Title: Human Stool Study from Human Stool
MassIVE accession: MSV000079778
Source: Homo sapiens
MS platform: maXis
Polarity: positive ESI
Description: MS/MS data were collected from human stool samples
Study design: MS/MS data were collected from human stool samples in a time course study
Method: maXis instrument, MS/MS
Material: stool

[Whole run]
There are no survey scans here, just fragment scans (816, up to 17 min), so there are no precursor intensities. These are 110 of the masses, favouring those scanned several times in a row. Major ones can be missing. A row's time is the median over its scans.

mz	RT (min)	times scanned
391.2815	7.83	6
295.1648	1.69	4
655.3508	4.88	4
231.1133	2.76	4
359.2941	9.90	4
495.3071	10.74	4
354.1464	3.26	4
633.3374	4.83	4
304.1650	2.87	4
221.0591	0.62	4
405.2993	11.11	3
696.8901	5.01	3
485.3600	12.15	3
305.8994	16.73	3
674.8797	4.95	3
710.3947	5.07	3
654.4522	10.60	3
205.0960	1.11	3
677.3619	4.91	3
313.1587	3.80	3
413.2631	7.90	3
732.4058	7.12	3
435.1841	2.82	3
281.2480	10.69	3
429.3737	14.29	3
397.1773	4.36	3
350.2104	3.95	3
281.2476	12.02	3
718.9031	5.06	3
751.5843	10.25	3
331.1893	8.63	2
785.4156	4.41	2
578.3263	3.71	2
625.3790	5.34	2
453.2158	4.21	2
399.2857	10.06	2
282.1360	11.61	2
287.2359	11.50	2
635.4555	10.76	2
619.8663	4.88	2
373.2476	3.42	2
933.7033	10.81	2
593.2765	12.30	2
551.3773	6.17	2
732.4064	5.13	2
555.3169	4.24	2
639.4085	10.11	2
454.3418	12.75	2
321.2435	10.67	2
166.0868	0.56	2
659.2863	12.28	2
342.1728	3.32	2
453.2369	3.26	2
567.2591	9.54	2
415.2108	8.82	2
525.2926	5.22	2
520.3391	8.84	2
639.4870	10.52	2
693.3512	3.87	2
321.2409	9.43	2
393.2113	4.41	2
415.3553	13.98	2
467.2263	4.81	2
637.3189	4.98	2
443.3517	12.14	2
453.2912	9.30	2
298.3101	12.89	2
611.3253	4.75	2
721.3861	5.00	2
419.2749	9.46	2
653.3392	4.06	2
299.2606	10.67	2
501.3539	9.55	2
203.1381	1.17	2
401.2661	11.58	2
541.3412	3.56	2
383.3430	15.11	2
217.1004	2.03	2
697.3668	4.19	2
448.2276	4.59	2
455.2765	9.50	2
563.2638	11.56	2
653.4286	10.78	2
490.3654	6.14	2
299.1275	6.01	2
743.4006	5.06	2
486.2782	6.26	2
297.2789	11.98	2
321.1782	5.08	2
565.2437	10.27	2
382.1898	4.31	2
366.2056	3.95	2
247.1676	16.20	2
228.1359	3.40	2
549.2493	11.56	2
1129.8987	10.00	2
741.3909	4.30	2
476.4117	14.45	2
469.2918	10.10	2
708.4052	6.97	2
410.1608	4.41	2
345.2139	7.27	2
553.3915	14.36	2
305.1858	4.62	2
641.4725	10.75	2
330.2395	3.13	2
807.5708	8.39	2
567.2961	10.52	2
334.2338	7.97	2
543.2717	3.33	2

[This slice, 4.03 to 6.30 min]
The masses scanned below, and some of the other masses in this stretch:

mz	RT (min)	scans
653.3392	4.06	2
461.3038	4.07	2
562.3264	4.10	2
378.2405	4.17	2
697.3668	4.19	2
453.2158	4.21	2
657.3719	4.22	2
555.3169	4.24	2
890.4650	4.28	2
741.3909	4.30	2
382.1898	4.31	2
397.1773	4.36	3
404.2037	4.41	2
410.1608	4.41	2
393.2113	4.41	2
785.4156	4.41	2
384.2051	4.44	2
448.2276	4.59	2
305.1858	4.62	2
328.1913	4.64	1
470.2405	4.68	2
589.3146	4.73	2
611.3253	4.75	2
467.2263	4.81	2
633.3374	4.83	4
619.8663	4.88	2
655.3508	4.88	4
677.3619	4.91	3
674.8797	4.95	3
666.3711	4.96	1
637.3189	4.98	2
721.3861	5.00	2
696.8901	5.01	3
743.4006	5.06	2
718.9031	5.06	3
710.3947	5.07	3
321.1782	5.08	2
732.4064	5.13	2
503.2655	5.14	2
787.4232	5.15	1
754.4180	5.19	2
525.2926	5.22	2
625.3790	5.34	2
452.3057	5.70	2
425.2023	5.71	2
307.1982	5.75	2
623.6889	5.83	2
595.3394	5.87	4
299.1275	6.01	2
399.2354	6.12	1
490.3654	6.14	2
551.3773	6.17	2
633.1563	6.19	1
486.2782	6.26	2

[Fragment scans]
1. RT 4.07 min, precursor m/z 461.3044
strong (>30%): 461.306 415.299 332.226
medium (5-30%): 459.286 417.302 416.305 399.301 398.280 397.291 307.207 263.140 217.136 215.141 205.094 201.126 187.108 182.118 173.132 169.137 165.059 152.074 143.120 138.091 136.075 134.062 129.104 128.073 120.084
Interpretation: Mass differences fit CH2O2 to 415.299, CH2O2 + H2O to 397.291. Tentative formulas, best first: C23H45N2O5S+, score 0.13. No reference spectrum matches.

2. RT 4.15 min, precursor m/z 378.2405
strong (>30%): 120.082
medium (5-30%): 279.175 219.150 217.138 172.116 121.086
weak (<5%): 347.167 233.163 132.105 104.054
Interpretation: Fragment formulas: 219.150 C13H19N2O+, 120.082 C8H10N+. Likely formula C20H31N3O4 ([M+H]+, ion C20H32N3O4+). Estimated probability 0.91.
Structure candidates for C20H31N3O4 [M+H]+, most likely first: Phe-Val-Ile, CCC(C)C(NC(=O)C(NC(=O)C(N)Cc1ccccc1)C(C)C)C(=O)O, p=5%; Phe-Leu-Val, CC(C)CC(NC(=O)C(N)Cc1ccccc1)C(=O)NC(C(=O)O)C(C)C, p=5%; Phe-Ile-Val, CCC(C)C(NC(=O)C(N)Cc1ccccc1)C(=O)NC(C(=O)O)C(C)C, p=4%; none of these, p=86%

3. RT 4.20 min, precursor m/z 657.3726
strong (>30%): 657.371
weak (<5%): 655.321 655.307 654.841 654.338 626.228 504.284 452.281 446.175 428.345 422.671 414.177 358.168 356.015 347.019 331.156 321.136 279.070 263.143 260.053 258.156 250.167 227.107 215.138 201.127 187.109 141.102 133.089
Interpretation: Ion formula probably C28H58NaO15+. Another ion of the same compound would help confirm this.

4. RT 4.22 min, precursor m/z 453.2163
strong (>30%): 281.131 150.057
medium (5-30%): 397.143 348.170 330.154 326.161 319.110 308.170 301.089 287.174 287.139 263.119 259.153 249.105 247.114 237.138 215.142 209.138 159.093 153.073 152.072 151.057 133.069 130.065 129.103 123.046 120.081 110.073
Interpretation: Likely formula C24H28N4O5 ([M+H]+, ion C24H29N4O5+). A better scan would help confirm this. Estimated probability 0.71.

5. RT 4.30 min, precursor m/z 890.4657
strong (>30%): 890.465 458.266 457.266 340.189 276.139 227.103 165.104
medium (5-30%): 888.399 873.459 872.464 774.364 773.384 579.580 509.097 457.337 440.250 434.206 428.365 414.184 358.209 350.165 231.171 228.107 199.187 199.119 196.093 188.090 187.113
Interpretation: Likely formula C41H63N9O13 ([M+H]+, ion C41H64N9O13+). A better scan would help confirm this. Estimated probability 0.77.

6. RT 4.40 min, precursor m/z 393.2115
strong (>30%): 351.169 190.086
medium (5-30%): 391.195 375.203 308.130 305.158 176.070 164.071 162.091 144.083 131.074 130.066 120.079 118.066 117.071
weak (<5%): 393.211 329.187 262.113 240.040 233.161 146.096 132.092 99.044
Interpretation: Tentative formulas, best first: C19H29N4O5+, score 0.20. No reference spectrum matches.

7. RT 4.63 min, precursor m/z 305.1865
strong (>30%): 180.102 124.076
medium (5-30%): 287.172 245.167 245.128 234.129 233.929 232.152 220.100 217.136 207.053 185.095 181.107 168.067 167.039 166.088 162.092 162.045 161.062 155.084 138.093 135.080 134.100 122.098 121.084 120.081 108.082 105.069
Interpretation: Mass differences fit C2H4O2 to 245.167. The ion is C17H25N2O3+. A better scan would help confirm this. Estimated probability 0.95.

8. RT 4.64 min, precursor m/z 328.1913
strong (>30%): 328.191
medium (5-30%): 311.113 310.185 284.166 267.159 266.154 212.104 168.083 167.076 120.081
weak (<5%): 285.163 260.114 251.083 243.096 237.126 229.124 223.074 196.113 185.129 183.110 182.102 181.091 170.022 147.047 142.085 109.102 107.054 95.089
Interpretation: Mass differences fit C3H9NO2 to 237.126. Assigned ions: 284.166 C18H22NO2+, 266.154 C18H20NO+, 229.124 C15H17O2+, 196.113 C14H14N+, 120.081 C8H10N+, 109.102 C8H13+. Ion formula probably C20H26NO3+.

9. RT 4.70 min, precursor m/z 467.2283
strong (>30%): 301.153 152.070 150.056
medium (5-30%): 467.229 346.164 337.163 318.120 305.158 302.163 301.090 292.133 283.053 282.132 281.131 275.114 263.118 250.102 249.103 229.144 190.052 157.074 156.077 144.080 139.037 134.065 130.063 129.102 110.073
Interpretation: Tentative formulas, best first: C25H31N4O5+, score 0.12. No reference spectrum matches.

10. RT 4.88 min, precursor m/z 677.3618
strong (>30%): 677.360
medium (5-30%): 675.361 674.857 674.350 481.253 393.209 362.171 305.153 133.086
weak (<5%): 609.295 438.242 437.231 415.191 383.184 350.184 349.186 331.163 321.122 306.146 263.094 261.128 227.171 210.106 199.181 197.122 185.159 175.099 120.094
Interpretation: Mass differences fit C5H8 to 609.295. Formula: undetermined. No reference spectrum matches.

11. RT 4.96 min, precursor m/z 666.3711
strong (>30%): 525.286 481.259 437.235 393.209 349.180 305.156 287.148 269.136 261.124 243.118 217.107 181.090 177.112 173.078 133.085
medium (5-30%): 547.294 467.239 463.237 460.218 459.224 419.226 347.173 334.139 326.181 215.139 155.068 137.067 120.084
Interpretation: Tentative formulas, best first: C31H56NO14+, score 0.16. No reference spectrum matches.

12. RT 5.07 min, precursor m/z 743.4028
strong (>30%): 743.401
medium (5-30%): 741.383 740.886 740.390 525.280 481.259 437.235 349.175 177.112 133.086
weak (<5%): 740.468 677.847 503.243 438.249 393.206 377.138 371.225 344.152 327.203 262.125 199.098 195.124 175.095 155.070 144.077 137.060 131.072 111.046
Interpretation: Formula: undetermined. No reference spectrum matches.

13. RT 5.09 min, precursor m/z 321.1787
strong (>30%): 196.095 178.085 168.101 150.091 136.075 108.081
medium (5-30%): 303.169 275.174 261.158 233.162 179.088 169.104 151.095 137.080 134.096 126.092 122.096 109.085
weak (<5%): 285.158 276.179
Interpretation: Likely formula C17H24N2O4 ([M+H]+, ion C17H25N2O4+). Estimated probability 0.89.

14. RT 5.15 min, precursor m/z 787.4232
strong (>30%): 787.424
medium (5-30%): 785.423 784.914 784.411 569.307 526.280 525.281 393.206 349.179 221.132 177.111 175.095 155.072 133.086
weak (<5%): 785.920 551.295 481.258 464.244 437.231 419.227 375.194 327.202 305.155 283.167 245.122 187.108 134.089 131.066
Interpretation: Ion formula probably C41H64NaO13+. Estimated probability 0.66.
Structure candidates for C41H64O13 [M+Na]+, most likely first: digitoxin, CC1OC(OC2C(O)CC(OC3C(O)CC(OC4CCC5(C)C(CCC6C5CCC5(C)C(C7=CC(=O)OC7)CCC65O)C4)OC3C)OC2C)CC(O)C1O, p=22%; none of these, p=78%

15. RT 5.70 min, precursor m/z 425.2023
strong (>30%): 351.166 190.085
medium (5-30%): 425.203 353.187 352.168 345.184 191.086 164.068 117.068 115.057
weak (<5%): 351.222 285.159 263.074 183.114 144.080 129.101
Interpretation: [M+H]+ of C24H28N2O5; a weak lead is benazepril, CCOC(=O)C(CCc1ccccc1)NC1CCc2ccccc2N(CC(=O)O)C1=O or something close to it.

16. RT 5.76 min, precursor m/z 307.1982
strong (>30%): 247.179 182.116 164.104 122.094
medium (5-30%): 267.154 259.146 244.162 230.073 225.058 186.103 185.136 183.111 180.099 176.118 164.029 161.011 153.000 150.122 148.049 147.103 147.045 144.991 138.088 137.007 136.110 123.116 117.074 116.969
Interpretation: Mass differences fit C2H4O2 to 247.179. Low-mass fragments fit 150.122 C5H16N3O2+. Formula: undetermined. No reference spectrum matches.

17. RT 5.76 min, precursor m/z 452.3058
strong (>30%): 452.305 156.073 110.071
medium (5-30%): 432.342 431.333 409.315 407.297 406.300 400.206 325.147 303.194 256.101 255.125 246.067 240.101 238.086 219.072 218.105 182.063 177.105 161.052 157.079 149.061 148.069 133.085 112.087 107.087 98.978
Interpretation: Mass differences fit CH2O2 to 406.300. Low-mass fragments fit 107.087 C8H11+. Formula: undetermined. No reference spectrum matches.

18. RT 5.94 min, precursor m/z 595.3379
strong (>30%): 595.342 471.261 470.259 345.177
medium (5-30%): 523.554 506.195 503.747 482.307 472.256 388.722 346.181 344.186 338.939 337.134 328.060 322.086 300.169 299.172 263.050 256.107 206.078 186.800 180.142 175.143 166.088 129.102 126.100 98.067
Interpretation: Ion formula probably C33H45N4O6+. What was isolated is the M+2 isotope of that ion. Estimated probability 0.56.

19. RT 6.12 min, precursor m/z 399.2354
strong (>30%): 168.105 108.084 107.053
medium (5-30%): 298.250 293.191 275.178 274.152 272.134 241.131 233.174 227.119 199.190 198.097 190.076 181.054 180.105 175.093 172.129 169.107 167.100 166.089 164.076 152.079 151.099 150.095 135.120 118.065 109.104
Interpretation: Formula: undetermined. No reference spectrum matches.

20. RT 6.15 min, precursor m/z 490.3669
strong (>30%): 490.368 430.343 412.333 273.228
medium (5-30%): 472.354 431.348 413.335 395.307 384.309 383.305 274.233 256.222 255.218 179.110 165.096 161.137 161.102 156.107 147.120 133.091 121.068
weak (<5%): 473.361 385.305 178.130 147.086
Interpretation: Mass differences fit H2O to 472.354, C2H4O2 to 430.343. Formula: undetermined. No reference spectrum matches.

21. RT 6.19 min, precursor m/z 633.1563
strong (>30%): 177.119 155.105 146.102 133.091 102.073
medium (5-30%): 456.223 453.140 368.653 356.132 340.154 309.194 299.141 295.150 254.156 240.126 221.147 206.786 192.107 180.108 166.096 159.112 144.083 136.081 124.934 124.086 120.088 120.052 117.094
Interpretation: Formula: undetermined. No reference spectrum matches.

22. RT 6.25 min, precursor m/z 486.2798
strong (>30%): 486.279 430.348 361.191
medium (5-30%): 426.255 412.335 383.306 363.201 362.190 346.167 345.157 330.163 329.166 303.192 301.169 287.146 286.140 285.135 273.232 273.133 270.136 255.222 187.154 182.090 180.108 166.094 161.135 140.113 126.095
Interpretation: Mass differences fit C2H4O2 to 426.255. Formula: undetermined. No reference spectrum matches.

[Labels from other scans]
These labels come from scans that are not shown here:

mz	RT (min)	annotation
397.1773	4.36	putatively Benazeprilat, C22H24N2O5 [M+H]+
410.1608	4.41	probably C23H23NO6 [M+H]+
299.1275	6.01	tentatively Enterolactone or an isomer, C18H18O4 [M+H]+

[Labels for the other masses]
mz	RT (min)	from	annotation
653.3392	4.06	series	likely an ethoxylated polymer, one of a series 44.026 Da apart in neutral mass
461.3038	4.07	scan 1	unknown
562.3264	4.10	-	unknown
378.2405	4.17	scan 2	probably C20H31N3O4 [M+H]+
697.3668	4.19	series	likely an ethoxylated polymer, one of a series 44.026 Da apart in neutral mass
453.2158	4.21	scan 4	probably C24H28N4O5 [M+H]+
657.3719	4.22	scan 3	tentatively C28H58NaO15+, in a PEG-type series, so probably a contaminant
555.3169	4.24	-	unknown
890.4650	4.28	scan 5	probably C41H63N9O13 [M+H]+
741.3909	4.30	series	likely an ethoxylated polymer, one of a series 44.026 Da apart in neutral mass
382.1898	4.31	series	likely an ethoxylated polymer, one of a series 44.026 Da apart in neutral mass
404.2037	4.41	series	likely an ethoxylated polymer, one of a series 44.026 Da apart in neutral mass
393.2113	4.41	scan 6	unknown
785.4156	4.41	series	likely an ethoxylated polymer, one of a series 44.026 Da apart in neutral mass
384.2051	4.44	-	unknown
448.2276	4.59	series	likely an ethoxylated polymer, one of a series 44.026 Da apart in neutral mass
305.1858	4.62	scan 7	probably C17H25N2O3+
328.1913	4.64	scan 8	tentatively C20H26NO3+
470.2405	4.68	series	likely an ethoxylated polymer, one of a series 44.026 Da apart in neutral mass
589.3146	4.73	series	likely an ethoxylated polymer, one of a series 44.026 Da apart in neutral mass
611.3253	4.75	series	likely an ethoxylated polymer, one of a series 44.026 Da apart in neutral mass
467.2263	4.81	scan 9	unknown
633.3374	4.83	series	likely an ethoxylated polymer, one of a series 44.026 Da apart in neutral mass
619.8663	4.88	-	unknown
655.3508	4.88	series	likely an ethoxylated polymer, one of a series 44.026 Da apart in neutral mass
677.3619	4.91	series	likely an ethoxylated polymer, one of a series 44.026 Da apart in neutral mass
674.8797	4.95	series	likely an ethoxylated polymer, one of a series 44.026 Da apart in neutral mass
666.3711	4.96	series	likely an ethoxylated polymer, one of a series 44.026 Da apart in neutral mass
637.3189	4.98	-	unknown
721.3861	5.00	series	likely an ethoxylated polymer, one of a series 44.026 Da apart in neutral mass
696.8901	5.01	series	likely an ethoxylated polymer, one of a series 44.026 Da apart in neutral mass
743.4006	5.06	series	likely an ethoxylated polymer, one of a series 44.026 Da apart in neutral mass
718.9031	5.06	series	likely an ethoxylated polymer, one of a series 44.026 Da apart in neutral mass
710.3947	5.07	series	likely an ethoxylated polymer, one of a series 44.026 Da apart in neutral mass
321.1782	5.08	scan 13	probably C17H24N2O4 [M+H]+
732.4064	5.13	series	likely an ethoxylated polymer, one of a series 44.026 Da apart in neutral mass
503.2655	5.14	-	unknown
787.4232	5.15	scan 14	tentatively C41H64NaO13+, in a PEG-type series, so probably a contaminant
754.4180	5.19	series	likely an ethoxylated polymer, one of a series 44.026 Da apart in neutral mass
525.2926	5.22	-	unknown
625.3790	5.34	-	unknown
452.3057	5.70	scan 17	unknown
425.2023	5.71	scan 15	tentatively benazepril or an isomer, C24H28N2O5 [M+H]+
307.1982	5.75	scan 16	unknown
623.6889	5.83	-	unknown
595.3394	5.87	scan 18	perhaps an isotope peak of C33H45N4O6+
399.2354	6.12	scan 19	unknown
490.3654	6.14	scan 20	unknown
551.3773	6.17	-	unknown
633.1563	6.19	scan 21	unknown
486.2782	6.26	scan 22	unknown